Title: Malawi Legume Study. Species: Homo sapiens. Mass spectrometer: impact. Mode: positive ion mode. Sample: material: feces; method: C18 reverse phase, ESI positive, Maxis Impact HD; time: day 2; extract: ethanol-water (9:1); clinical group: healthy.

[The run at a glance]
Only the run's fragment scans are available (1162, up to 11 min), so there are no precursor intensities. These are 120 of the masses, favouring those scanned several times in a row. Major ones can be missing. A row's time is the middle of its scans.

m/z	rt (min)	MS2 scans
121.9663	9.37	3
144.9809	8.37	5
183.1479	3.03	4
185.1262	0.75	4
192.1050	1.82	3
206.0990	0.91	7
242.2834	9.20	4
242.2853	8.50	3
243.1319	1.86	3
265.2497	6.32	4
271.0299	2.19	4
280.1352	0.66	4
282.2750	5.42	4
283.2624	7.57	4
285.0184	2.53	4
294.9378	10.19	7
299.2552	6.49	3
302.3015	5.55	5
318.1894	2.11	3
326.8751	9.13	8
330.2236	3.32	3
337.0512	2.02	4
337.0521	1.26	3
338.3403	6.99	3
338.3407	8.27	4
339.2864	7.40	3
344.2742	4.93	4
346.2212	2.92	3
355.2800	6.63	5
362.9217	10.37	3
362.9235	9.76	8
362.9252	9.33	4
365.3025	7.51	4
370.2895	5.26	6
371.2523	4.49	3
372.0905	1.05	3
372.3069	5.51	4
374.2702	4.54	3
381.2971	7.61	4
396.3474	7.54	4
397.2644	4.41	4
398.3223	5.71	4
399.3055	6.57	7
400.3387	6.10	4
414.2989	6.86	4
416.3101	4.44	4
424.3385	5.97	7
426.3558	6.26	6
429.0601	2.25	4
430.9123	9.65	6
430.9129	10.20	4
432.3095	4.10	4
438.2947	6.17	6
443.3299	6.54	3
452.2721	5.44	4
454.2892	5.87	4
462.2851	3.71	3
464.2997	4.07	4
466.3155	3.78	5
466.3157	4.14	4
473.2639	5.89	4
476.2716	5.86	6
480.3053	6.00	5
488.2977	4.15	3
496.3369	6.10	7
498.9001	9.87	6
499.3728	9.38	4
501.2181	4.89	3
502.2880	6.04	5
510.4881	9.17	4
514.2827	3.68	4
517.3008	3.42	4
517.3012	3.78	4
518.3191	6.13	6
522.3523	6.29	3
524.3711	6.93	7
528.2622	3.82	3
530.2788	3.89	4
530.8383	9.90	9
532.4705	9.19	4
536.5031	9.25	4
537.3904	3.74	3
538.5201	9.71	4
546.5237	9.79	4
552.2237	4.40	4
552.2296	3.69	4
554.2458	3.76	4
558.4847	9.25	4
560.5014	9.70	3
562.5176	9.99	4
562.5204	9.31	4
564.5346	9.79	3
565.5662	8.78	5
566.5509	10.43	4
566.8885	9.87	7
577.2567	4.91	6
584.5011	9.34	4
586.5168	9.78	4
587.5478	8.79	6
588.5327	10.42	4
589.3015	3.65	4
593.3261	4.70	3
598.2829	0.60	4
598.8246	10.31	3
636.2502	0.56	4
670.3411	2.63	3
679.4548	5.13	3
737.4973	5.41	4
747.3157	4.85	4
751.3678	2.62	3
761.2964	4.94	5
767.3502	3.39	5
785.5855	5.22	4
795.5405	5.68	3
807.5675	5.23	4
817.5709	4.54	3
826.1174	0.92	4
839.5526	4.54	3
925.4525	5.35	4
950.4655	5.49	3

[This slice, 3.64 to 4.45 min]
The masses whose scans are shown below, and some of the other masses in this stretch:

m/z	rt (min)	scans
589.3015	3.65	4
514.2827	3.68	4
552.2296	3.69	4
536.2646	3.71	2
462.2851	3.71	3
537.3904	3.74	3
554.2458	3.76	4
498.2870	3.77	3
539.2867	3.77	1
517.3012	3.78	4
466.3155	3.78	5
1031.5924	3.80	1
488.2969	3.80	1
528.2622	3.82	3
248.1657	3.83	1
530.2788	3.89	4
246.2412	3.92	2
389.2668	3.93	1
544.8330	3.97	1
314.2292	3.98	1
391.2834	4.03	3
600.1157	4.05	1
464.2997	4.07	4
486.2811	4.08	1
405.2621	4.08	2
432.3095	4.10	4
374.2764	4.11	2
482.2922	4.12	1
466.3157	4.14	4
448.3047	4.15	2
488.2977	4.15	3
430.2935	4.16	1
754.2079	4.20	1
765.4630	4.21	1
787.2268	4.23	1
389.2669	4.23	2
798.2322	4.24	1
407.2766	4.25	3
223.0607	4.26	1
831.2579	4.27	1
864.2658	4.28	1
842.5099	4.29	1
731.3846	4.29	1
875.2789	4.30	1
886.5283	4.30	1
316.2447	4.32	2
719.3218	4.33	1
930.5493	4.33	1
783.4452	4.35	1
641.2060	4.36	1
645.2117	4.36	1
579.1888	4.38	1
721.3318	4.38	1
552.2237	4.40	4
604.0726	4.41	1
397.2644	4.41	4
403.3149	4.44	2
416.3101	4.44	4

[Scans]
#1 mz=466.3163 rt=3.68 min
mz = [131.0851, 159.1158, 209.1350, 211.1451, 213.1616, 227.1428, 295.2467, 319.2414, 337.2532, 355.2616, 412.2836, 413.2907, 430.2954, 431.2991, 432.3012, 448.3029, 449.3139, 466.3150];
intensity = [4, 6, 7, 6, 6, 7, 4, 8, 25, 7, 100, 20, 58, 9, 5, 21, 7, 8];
Tentative: glycocholic acid (C26H43NO6, [M+H]+), CC(CCC(=O)NCC(=O)O)C1CCC2C3C(O)CC4CC(O)CCC4(C)C3CC(O)C12C, or a close isomer. Belongs to Lipids and lipid-like molecules > Steroids and steroid derivatives.
Annotated peaks: m/z 466.3150 C26H44NO6+ (precursor); m/z 448.3029 C26H42NO5+ loss of H2O; m/z 430.2954 C26H40NO4+ loss of 2 H2O; m/z 413.2907 C23H41O6+ loss of C3H3N; m/z 412.2836 C26H38NO3+ loss of 3 H2O; m/z 337.2532 C24H33O+; m/z 319.2414 C24H31+; m/z 227.1428 C16H19O+; m/z 159.1158 C12H15+

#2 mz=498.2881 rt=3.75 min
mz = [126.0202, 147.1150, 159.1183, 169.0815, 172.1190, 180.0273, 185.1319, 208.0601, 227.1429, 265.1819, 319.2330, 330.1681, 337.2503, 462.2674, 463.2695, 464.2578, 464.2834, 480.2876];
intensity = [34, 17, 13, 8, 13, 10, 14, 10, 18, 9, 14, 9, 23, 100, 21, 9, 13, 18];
The ion is C26H44NO6S+. Estimated probability 0.98. Likely class: Steroids and steroid derivatives.
Annotated peaks: m/z 462.2674 C26H40NO4S+ loss of 2 H2O; m/z 337.2503 C24H33O+; m/z 227.1429 C16H19O+; m/z 208.0601 C10H10NO4+; m/z 185.1319 C14H17+

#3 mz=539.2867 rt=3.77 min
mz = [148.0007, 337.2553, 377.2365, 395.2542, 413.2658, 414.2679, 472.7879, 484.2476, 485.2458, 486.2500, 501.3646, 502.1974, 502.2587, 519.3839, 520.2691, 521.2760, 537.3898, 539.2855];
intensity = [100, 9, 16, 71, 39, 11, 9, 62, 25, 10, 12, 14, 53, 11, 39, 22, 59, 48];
Mass differences fit H2O to 521.2760, C6H10O5 to 377.2365. Formula: undetermined. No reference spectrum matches.

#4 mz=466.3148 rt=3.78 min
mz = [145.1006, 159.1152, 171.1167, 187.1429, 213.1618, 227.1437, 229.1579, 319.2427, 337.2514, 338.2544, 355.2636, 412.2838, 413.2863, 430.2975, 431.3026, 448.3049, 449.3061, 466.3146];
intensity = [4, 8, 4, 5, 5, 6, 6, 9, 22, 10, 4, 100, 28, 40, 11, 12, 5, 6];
Level 3: C26H43NO6 | [M+H]+ | glycocholic acid or isomer | OC(=O)CNC(=O)CCC(C)C1CCC2C3C(O)CC4CC(O)CCC4(C)C3CC(O)C12C. (Lipids and lipid-like molecules > Steroids and steroid derivatives).
Annotated peaks: m/z 466.3146 C26H44NO6+ (precursor); m/z 448.3049 C26H42NO5+ loss of H2O; m/z 430.2975 C26H40NO4+ loss of 2 H2O; m/z 412.2838 C26H38NO3+ loss of 3 H2O; m/z 337.2514 C24H33O+; m/z 319.2427 C24H31+; m/z 229.1579 C16H21O+; m/z 227.1437 C16H19O+; m/z 171.1167 C13H15+

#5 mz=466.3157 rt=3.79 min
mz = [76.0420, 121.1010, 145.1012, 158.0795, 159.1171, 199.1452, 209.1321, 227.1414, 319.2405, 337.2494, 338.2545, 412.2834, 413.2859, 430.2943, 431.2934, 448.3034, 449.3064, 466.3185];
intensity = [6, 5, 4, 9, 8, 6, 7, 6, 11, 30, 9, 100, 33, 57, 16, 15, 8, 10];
C26H43NO6, seen as [M+H]+. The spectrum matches glycocholic acid, CC(CCC(=O)NCC(=O)O)C1CCC2C3C(O)CC4CC(O)CCC4(C)C3CC(O)C12C (MSI level 2).
Annotated peaks: m/z 466.3185 C26H44NO6+ (precursor); m/z 448.3034 C26H42NO5+ loss of H2O; m/z 430.2943 C26H40NO4+ loss of 2 H2O; m/z 412.2834 C26H38NO3+ loss of 3 H2O; m/z 319.2405 C24H31+; m/z 227.1414 C16H19O+; m/z 209.1321 C16H17+; m/z 159.1171 C12H15+

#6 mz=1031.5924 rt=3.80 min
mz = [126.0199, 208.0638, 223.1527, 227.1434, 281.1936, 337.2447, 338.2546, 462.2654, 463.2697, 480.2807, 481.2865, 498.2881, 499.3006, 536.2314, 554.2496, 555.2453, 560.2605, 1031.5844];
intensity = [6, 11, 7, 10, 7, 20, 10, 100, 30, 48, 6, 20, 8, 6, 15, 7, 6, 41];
The ion is C52H91N2O14S2+. Estimated probability 0.96. Likely class: Steroids and steroid derivatives. This ion alone may not settle the call.
Annotated peaks: m/z 1031.5844 C52H91N2O14S2+ (precursor); m/z 338.2546 C16H36NO6+; m/z 281.1936 C17H29OS+; m/z 227.1434 C16H19O+; m/z 208.0638 C7H14NO4S+; m/z 126.0199 C5H4NO3+

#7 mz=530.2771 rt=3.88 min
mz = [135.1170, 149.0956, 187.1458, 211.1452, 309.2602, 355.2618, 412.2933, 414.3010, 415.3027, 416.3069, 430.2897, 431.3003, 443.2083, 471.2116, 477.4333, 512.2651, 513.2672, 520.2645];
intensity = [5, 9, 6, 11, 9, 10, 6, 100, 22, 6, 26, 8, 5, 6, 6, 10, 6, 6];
C26H44NO8S+; most likely C26H43NO8S as [M+H]+. No structure assigned. Estimated probability 0.82.
Candidates for C26H43NO8S [M+H]+, with the chance of each: CC(CCC(=O)NCC(=O)O)C1CCC2C3C(O)CC4CC(OS(=O)(=O)O)CCC4(C)C3CCC12C, p=0.10; glycodeoxycholic acid 3-sulfate, CC(CCC(=O)NCC(=O)O)C1CCC2C3CCC4CC(OS(=O)(=O)O)CCC4(C)C3CC(O)C12C, p=0.05; not listed, p=0.85
Annotated peaks: m/z 512.2651 C26H42NO7S+ loss of H2O; m/z 443.2083 C22H35O7S+ loss of C4H9NO; m/z 431.3003 C23H43O7+ loss of C3HNOS; m/z 414.3010 C23H44NO3S+ loss of C3O5; m/z 355.2618 C24H35O2+; m/z 149.0956 C10H13O+; m/z 135.1170 C10H15+

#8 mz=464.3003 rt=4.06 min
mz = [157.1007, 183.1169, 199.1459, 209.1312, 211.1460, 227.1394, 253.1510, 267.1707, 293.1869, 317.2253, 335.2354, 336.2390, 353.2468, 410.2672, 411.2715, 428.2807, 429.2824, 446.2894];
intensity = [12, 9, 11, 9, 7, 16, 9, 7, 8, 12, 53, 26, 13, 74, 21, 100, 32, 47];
C26H42NO6+; most likely C26H41NO6 as [M+H]+. No structure assigned. Estimated probability 0.93. Likely class: Steroids and steroid derivatives.
Candidates for C26H41NO6 [M+H]+, with the chance of each: 7-oxo-glycodeoxycholate, CC(CCC(=O)NCC(=O)O)C1CCC2C3C(=O)CC4CC(O)CCC4(C)C3CC(O)C12C, p=0.44; not listed, p=0.56
Annotated peaks: m/z 446.2894 C26H40NO5+ loss of H2O; m/z 428.2807 C26H38NO4+ loss of 2 H2O; m/z 410.2672 C26H36NO3+ loss of 3 H2O; m/z 353.2468 C24H33O2+; m/z 335.2354 C24H31O+; m/z 317.2253 C24H29+; m/z 209.1312 C16H17+; m/z 183.1169 C14H15+; m/z 157.1007 C12H13+

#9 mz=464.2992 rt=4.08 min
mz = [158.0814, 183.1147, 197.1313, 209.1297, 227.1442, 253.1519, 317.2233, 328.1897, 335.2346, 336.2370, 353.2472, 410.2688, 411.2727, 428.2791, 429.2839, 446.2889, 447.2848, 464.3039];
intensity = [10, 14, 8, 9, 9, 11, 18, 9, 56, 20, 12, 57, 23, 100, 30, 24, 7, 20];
C26H42NO6+; most likely C26H41NO6 as [M+H]+. No structure assigned. Estimated probability 0.92. Likely class: Steroids and steroid derivatives.
Candidates for C26H41NO6 [M+H]+, with the chance of each: 7-oxo-glycodeoxycholate, CC(CCC(=O)NCC(=O)O)C1CCC2C3C(=O)CC4CC(O)CCC4(C)C3CC(O)C12C, p=0.44; not listed, p=0.56
Annotated peaks: m/z 464.3039 C26H42NO6+ (precursor); m/z 446.2889 C26H40NO5+ loss of H2O; m/z 428.2791 C26H38NO4+ loss of 2 H2O; m/z 410.2688 C26H36NO3+ loss of 3 H2O; m/z 353.2472 C24H33O2+; m/z 335.2346 C24H31O+; m/z 227.1442 C16H19O+; m/z 197.1313 C15H17+; m/z 158.0814 C7H12NO3+

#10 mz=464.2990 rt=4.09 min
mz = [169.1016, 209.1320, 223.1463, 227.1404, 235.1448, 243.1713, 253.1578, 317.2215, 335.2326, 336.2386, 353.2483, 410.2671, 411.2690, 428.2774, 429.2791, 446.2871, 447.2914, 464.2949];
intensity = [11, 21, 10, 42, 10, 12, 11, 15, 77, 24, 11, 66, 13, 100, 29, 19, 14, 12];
C26H42NO6+; most likely C26H41NO6 as [M+H]+. No structure assigned. Estimated probability 0.91. Likely class: Steroids and steroid derivatives.
Candidates for C26H41NO6 [M+H]+, with the chance of each: 7-oxo-glycodeoxycholate, CC(CCC(=O)NCC(=O)O)C1CCC2C3C(=O)CC4CC(O)CCC4(C)C3CC(O)C12C, p=0.44; not listed, p=0.56
Annotated peaks: m/z 446.2871 C26H40NO5+ loss of H2O; m/z 428.2774 C26H38NO4+ loss of 2 H2O; m/z 410.2671 C26H36NO3+ loss of 3 H2O; m/z 353.2483 C24H33O2+; m/z 253.1578 C18H21O+; m/z 209.1320 C16H17+; m/z 169.1016 C13H13+

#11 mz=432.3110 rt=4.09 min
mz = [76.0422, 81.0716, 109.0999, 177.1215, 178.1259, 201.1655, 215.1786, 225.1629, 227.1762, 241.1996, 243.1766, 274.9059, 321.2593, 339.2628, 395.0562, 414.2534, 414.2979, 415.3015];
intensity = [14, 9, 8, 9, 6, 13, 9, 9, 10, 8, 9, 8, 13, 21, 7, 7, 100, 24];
The ion is C26H42NO4+. Estimated probability 0.99.
Annotated peaks: m/z 414.2979 C26H40NO3+ loss of H2O; m/z 321.2593 C24H33+; m/z 225.1629 C17H21+; m/z 215.1786 C16H23+; m/z 201.1655 C15H21+; m/z 109.0999 C8H13+

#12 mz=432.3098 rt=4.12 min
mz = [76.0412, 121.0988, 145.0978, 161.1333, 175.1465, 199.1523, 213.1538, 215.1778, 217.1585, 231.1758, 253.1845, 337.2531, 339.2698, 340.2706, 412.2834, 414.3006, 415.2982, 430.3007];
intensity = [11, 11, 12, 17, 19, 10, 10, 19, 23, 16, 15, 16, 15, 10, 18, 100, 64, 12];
The ion is C26H42NO4+. Estimated probability 0.97.
Annotated peaks: m/z 414.3006 C26H40NO3+ loss of H2O; m/z 339.2698 C24H35O+ loss of C2H7NO3; m/z 337.2531 C24H33O+; m/z 231.1758 C16H23O+; m/z 217.1585 C15H21O+; m/z 215.1778 C16H23+; m/z 161.1333 C12H17+

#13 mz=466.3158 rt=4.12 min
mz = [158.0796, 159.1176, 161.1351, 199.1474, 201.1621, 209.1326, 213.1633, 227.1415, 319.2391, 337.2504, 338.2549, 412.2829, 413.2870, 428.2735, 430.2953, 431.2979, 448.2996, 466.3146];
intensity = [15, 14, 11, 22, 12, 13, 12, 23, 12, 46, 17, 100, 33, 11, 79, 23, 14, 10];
glycocholic acid, C26H43NO6, [M+H]+, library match (level 2). SMILES CC(CCC(=O)NCC(=O)O)C1CCC2C3C(O)CC4CC(O)CCC4(C)C3CC(O)C12C.
Annotated peaks: m/z 466.3146 C26H44NO6+ (precursor); m/z 430.2953 C26H40NO4+ loss of 2 H2O; m/z 412.2829 C26H38NO3+ loss of 3 H2O; m/z 337.2504 C24H33O+; m/z 227.1415 C16H19O+; m/z 213.1633 C16H21+; m/z 209.1326 C16H17+; m/z 199.1474 C15H19+; m/z 159.1176 C12H15+

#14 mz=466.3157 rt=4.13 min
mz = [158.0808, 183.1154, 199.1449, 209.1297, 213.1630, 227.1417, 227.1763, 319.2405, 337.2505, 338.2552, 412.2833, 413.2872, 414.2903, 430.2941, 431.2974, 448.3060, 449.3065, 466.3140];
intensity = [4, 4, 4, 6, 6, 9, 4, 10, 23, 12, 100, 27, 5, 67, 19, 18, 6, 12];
Neutral formula C26H43NO6 ([M+H]+); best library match glycocholic acid, SMILES CC(CCC(=O)NCC(=O)O)C1CCC2C3C(O)CC4CC(O)CCC4(C)C3CC(O)C12C. Class: Steroids and steroid derivatives.
Annotated peaks: m/z 466.3140 C26H44NO6+ (precursor); m/z 448.3060 C26H42NO5+ loss of H2O; m/z 430.2941 C26H40NO4+ loss of 2 H2O; m/z 412.2833 C26H38NO3+ loss of 3 H2O; m/z 338.2552 C16H36NO6+ loss of C10H8; m/z 337.2505 C24H33O+; m/z 319.2405 C24H31+; m/z 227.1417 C16H19O+; m/z 213.1630 C16H21+; m/z 158.0808 C7H12NO3+ from *C(C)CCC(=O)NCC(=O)O

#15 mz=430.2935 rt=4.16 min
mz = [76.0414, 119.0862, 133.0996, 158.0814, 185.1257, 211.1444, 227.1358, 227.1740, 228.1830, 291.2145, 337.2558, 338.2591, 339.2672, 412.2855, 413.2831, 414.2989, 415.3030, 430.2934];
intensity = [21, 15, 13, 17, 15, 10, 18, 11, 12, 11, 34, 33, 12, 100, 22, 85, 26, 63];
Appears at about the same time as scan 13, and together they fit one molecule, C26H43NO6, as [M+H]+ there and [M+H-2H2O]+ here. So this ion is probably C26H40NO4+.

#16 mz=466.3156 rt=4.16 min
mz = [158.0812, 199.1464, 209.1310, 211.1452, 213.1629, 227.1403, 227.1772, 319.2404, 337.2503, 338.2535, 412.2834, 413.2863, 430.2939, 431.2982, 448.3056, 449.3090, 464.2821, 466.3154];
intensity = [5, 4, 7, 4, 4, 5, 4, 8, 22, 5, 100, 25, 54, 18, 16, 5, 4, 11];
[M+H]+, C26H43NO6, CC(CCC(=O)NCC(=O)O)C1CCC2C3C(O)CC4CC(O)CCC4(C)C3CC(O)C12C, glycocholic acid [level 2].
Annotated peaks: m/z 466.3154 C26H44NO6+ (precursor); m/z 448.3056 C26H42NO5+ loss of H2O; m/z 430.2939 C26H40NO4+ loss of 2 H2O; m/z 412.2834 C26H38NO3+ loss of 3 H2O; m/z 337.2503 C24H33O+; m/z 319.2404 C24H31+; m/z 213.1629 C16H21+; m/z 209.1310 C16H17+; m/z 158.0812 C7H12NO3+ from *C(C)CCC(=O)NCC(=O)O

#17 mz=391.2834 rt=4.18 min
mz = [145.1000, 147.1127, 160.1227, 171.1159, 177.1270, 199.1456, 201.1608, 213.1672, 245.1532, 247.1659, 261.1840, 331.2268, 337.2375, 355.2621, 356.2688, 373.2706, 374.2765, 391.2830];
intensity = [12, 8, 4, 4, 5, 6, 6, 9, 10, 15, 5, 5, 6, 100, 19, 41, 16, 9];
[M+H-H2O]+ of C24H40O5; probably cholic acid, CC(CCC(=O)O)C1CCC2C3C(O)CC4CC(O)CCC4(C)C3CC(O)C12C or a near isomer. Estimated probability 0.74.
Candidates, with the chance of each: cholic acid, CC(CCC(=O)O)C1CCC2C3C(O)CC4CC(O)CCC4(C)C3CC(O)C12C as [M+H-H2O]+, p=0.35; CC(CCC(=O)O)C1CCC2C3CCC4CC(O)CCC4(C)C34OC4CC12C as [M+H]+, p=0.04; 3beta-Hydroxy-11-oxo-5beta-cholan-24-oic Acid, CC(CCC(=O)O)C1CCC2C3CCC4CC(O)CCC4(C)C3C(=O)CC12C as [M+H]+, p=0.04; CC(CCC(=O)O)C1CCC2C3C(O)CC4CC(O)CCC4(C)C3C(O)CC12C as [M+H-H2O]+, p=0.04; 3alpha,12alpha,15alpha-Trihydroxy-5beta-cholan-24-oic Acid, CC(CCC(=O)O)C1CC(O)C2C3CCC4CC(O)CCC4(C)C3CC(O)C12C as [M+H-H2O]+, p=0.04; not listed, p=0.49
Annotated peaks: m/z 391.2830 C24H39O4+ (precursor); m/z 355.2621 C24H35O2+ loss of 2 H2O; m/z 337.2375 C20H33O4+ loss of C4H6; m/z 331.2268 C21H31O3+ loss of C3H8O; m/z 261.1840 C17H25O2+ loss of C7H14O2; m/z 245.1532 C16H21O2+ loss of C8H18O2; m/z 177.1270 C12H17O+; m/z 171.1159 C13H15+; m/z 145.1000 C11H13+

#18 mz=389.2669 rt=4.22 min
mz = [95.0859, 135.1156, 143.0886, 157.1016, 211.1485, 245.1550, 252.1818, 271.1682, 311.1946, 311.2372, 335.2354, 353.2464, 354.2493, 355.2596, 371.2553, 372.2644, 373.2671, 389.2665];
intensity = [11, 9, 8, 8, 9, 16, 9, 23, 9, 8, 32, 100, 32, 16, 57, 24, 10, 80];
C24H37O4+; most likely C24H36O4 as [M+H]+. No structure assigned. Estimated probability 0.71. Likely class: Steroids and steroid derivatives.
Candidates, with the chance of each: 3,12-Diketocholanic acid, CC(CCC(=O)O)C1CCC2C3CCC4CC(=O)CCC4(C)C3CC(=O)C12C as [M+H]+, p=0.07; 7-Ketodeoxycholic acid, CC(CCC(=O)O)C1CCC2C3C(=O)CC4CC(O)CCC4(C)C3CC(O)C12C as [M+H-H2O]+, p=0.04; not listed, p=0.89
Annotated peaks: m/z 389.2665 C24H37O4+ (precursor); m/z 371.2553 C24H35O3+ loss of H2O; m/z 353.2464 C24H33O2+ loss of 2 H2O; m/z 335.2354 C24H31O+ loss of 3 H2O; m/z 311.2372 C22H31O+ loss of C2H6O3; m/z 271.1682 C18H23O2+ loss of C6H14O2; m/z 245.1550 C16H21O2+ loss of C8H16O2; m/z 211.1485 C16H19+ loss of C8H18O4; m/z 157.1016 C12H13+; m/z 135.1156 C10H15+; m/z 95.0859 C7H11+

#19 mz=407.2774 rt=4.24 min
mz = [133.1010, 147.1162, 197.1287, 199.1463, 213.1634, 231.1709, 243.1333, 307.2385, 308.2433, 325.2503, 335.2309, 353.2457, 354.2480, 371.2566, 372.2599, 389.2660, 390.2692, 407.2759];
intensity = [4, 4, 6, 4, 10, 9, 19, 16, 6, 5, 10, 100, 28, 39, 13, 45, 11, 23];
The ion is C24H39O5+. A better scan would help confirm this. Estimated probability 0.97.
Annotated peaks: m/z 407.2759 C24H39O5+ (precursor); m/z 389.2660 C24H37O4+ loss of H2O; m/z 371.2566 C24H35O3+ loss of 2 H2O; m/z 353.2457 C24H33O2+ loss of 3 H2O; m/z 325.2503 C23H33O+; m/z 213.1634 C16H21+ loss of C8H18O5; m/z 147.1162 C11H15+; m/z 133.1010 C10H13+

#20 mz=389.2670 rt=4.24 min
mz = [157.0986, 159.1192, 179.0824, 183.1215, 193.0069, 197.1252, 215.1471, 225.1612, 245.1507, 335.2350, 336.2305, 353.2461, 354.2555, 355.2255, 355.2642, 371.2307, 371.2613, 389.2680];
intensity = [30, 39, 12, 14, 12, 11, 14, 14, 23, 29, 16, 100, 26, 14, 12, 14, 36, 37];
Ion formula probably C24H37O4+.

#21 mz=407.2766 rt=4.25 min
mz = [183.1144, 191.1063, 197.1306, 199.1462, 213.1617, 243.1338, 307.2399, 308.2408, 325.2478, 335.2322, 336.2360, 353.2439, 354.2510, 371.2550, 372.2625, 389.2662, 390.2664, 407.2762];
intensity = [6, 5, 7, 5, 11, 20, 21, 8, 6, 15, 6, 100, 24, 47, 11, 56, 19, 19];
The ion is C24H39O5+. A better scan would help confirm this.

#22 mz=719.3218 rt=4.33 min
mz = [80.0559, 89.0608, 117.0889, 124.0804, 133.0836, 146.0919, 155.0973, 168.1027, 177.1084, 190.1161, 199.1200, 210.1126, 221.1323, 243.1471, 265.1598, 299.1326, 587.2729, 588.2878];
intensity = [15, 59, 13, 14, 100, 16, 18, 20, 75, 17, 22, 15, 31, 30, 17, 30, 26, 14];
Low-mass fragments fit 89.0608 C4H9O2+. Often a marker: 89.0608 (polyethylene glycol unit); isomers are possible. Formula: undetermined. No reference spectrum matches.

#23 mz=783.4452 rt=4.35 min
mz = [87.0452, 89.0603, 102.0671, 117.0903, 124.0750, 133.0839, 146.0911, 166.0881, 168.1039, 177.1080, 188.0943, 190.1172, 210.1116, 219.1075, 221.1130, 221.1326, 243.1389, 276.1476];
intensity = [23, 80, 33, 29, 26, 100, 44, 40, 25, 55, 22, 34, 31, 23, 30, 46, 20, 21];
Low-mass fragments fit 89.0603 C4H9O2+, 87.0452 C4H7O2+. Often a marker: 89.0603 (polyethylene glycol unit); isomers are possible. Formula: undetermined. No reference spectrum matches.

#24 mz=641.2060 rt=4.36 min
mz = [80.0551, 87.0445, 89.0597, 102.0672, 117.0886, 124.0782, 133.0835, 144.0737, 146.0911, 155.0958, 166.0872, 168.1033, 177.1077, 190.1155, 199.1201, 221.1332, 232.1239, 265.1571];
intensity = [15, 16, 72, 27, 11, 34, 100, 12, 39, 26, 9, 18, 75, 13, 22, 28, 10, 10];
Low-mass fragments fit 168.1033 C9H14NO2+, 89.0597 C4H9O2+, 87.0445 C4H7O2+. Often a marker: 89.0597 (polyethylene glycol unit); isomers are possible. Formula: undetermined. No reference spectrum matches.

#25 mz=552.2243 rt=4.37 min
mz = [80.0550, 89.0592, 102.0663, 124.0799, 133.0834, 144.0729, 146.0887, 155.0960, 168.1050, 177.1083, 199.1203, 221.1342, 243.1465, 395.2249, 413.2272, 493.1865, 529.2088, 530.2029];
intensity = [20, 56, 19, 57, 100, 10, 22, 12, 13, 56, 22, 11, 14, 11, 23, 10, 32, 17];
Low-mass fragments fit 89.0592 C4H9O2+. Often a marker: 89.0592 (polyethylene glycol unit); isomers are possible. Formula: undetermined. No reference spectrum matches.

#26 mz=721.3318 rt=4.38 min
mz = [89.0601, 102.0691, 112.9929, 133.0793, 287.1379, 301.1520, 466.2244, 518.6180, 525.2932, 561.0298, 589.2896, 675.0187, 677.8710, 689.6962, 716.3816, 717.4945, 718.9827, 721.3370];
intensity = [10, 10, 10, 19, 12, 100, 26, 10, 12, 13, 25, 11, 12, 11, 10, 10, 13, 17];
Mass differences fit C5H8O4 to 589.2896. Low-mass fragments fit 89.0601 C4H9O2+. Formula: undetermined. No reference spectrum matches.

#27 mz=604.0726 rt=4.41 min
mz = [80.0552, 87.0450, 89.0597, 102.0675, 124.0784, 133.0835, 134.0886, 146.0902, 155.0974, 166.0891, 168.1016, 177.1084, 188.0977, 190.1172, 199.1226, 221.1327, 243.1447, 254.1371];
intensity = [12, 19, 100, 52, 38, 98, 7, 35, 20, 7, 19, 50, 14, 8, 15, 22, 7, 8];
Low-mass fragments fit 89.0597 C4H9O2+, 87.0450 C4H7O2+. Often a marker: 89.0597 (polyethylene glycol unit); isomers are possible. Formula: undetermined. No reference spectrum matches.

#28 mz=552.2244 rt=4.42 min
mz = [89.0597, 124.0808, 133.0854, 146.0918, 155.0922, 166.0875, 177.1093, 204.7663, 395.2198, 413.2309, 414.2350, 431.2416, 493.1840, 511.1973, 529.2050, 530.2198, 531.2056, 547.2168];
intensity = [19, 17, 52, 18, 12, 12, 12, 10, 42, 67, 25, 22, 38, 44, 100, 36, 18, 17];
Low-mass fragments fit 146.0918 C5H12N3O2+, 89.0597 C4H9O2+. Often a marker: 89.0597 (polyethylene glycol unit); isomers are possible. Formula: undetermined. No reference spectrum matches.

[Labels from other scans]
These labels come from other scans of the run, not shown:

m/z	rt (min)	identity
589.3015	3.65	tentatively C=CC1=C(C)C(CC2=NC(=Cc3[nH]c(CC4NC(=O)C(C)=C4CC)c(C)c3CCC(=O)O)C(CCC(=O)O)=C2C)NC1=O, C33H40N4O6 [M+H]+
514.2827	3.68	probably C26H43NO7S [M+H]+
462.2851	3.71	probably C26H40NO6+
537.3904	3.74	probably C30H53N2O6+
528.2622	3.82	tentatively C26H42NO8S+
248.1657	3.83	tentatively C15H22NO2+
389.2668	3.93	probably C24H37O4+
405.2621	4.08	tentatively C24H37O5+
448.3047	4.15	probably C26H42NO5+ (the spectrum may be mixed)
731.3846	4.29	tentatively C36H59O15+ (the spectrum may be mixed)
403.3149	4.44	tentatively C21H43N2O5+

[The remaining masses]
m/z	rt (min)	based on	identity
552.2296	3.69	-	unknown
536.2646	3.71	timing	probably [M+Na]+ of the molecule that gives 514.2827 (C26H43NO7S)
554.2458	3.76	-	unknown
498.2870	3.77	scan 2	C26H44NO6S+
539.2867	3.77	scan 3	unknown
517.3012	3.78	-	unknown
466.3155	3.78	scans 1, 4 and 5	putatively glycocholic acid, C26H43NO6 [M+H]+
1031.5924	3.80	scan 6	probably C52H91N2O14S2+
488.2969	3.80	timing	probably [M+Na]+ of the molecule that gives 466.3155 (putatively glycocholic acid)
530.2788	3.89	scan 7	probably C26H43NO8S [M+H]+
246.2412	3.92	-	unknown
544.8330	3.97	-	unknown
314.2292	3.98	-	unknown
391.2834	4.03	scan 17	likely cholic acid or an isomer, C24H40O5 [M+H-H2O]+
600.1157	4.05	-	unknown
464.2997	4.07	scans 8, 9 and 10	probably C26H41NO6 [M+H]+
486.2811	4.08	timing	probably [M+Na]+ of the molecule that gives 464.2997 (C26H41NO6)
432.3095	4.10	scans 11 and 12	C26H42NO4+
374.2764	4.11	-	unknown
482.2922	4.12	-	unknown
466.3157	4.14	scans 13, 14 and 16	putatively glycocholic acid, C26H43NO6 [M+H]+
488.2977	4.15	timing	probably [M+Na]+ of the molecule that gives 466.3157 (putatively glycocholic acid)
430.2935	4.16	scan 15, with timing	probably [M+H-2H2O]+ of the molecule that gives 466.3157 (putatively glycocholic acid)
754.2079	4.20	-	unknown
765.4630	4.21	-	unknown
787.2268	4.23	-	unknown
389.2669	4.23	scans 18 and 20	probably C24H36O4 [M+H]+
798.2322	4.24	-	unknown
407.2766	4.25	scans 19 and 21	probably C24H39O5+
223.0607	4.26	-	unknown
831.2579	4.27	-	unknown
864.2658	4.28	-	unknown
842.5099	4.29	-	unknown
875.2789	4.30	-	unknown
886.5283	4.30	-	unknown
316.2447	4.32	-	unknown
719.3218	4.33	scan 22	unknown
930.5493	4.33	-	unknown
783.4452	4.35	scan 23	unknown
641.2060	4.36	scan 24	unknown
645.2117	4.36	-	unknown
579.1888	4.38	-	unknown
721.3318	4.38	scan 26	unknown
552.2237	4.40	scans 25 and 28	unknown
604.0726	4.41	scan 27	unknown
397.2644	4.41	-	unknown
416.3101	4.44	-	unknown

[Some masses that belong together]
- At 3.68 min, 2 masses probably come from one molecule, C26H43NO7S: 514.2827 [M+H]+ and 536.2646 [M+Na]+.
- At 3.78 min, 2 masses probably come from one molecule, putatively glycocholic acid (C26H43NO6): 466.3155 [M+H]+ and 488.2969 [M+Na]+.
- At 4.07 min, 2 masses probably come from one molecule, C26H41NO6: 464.2997 [M+H]+ and 486.2811 [M+Na]+.
- At 4.14 min, 3 masses probably come from one molecule, putatively glycocholic acid (C26H43NO6): 466.3157 [M+H]+, 488.2977 [M+Na]+ and 430.2935 [M+H-2H2O]+.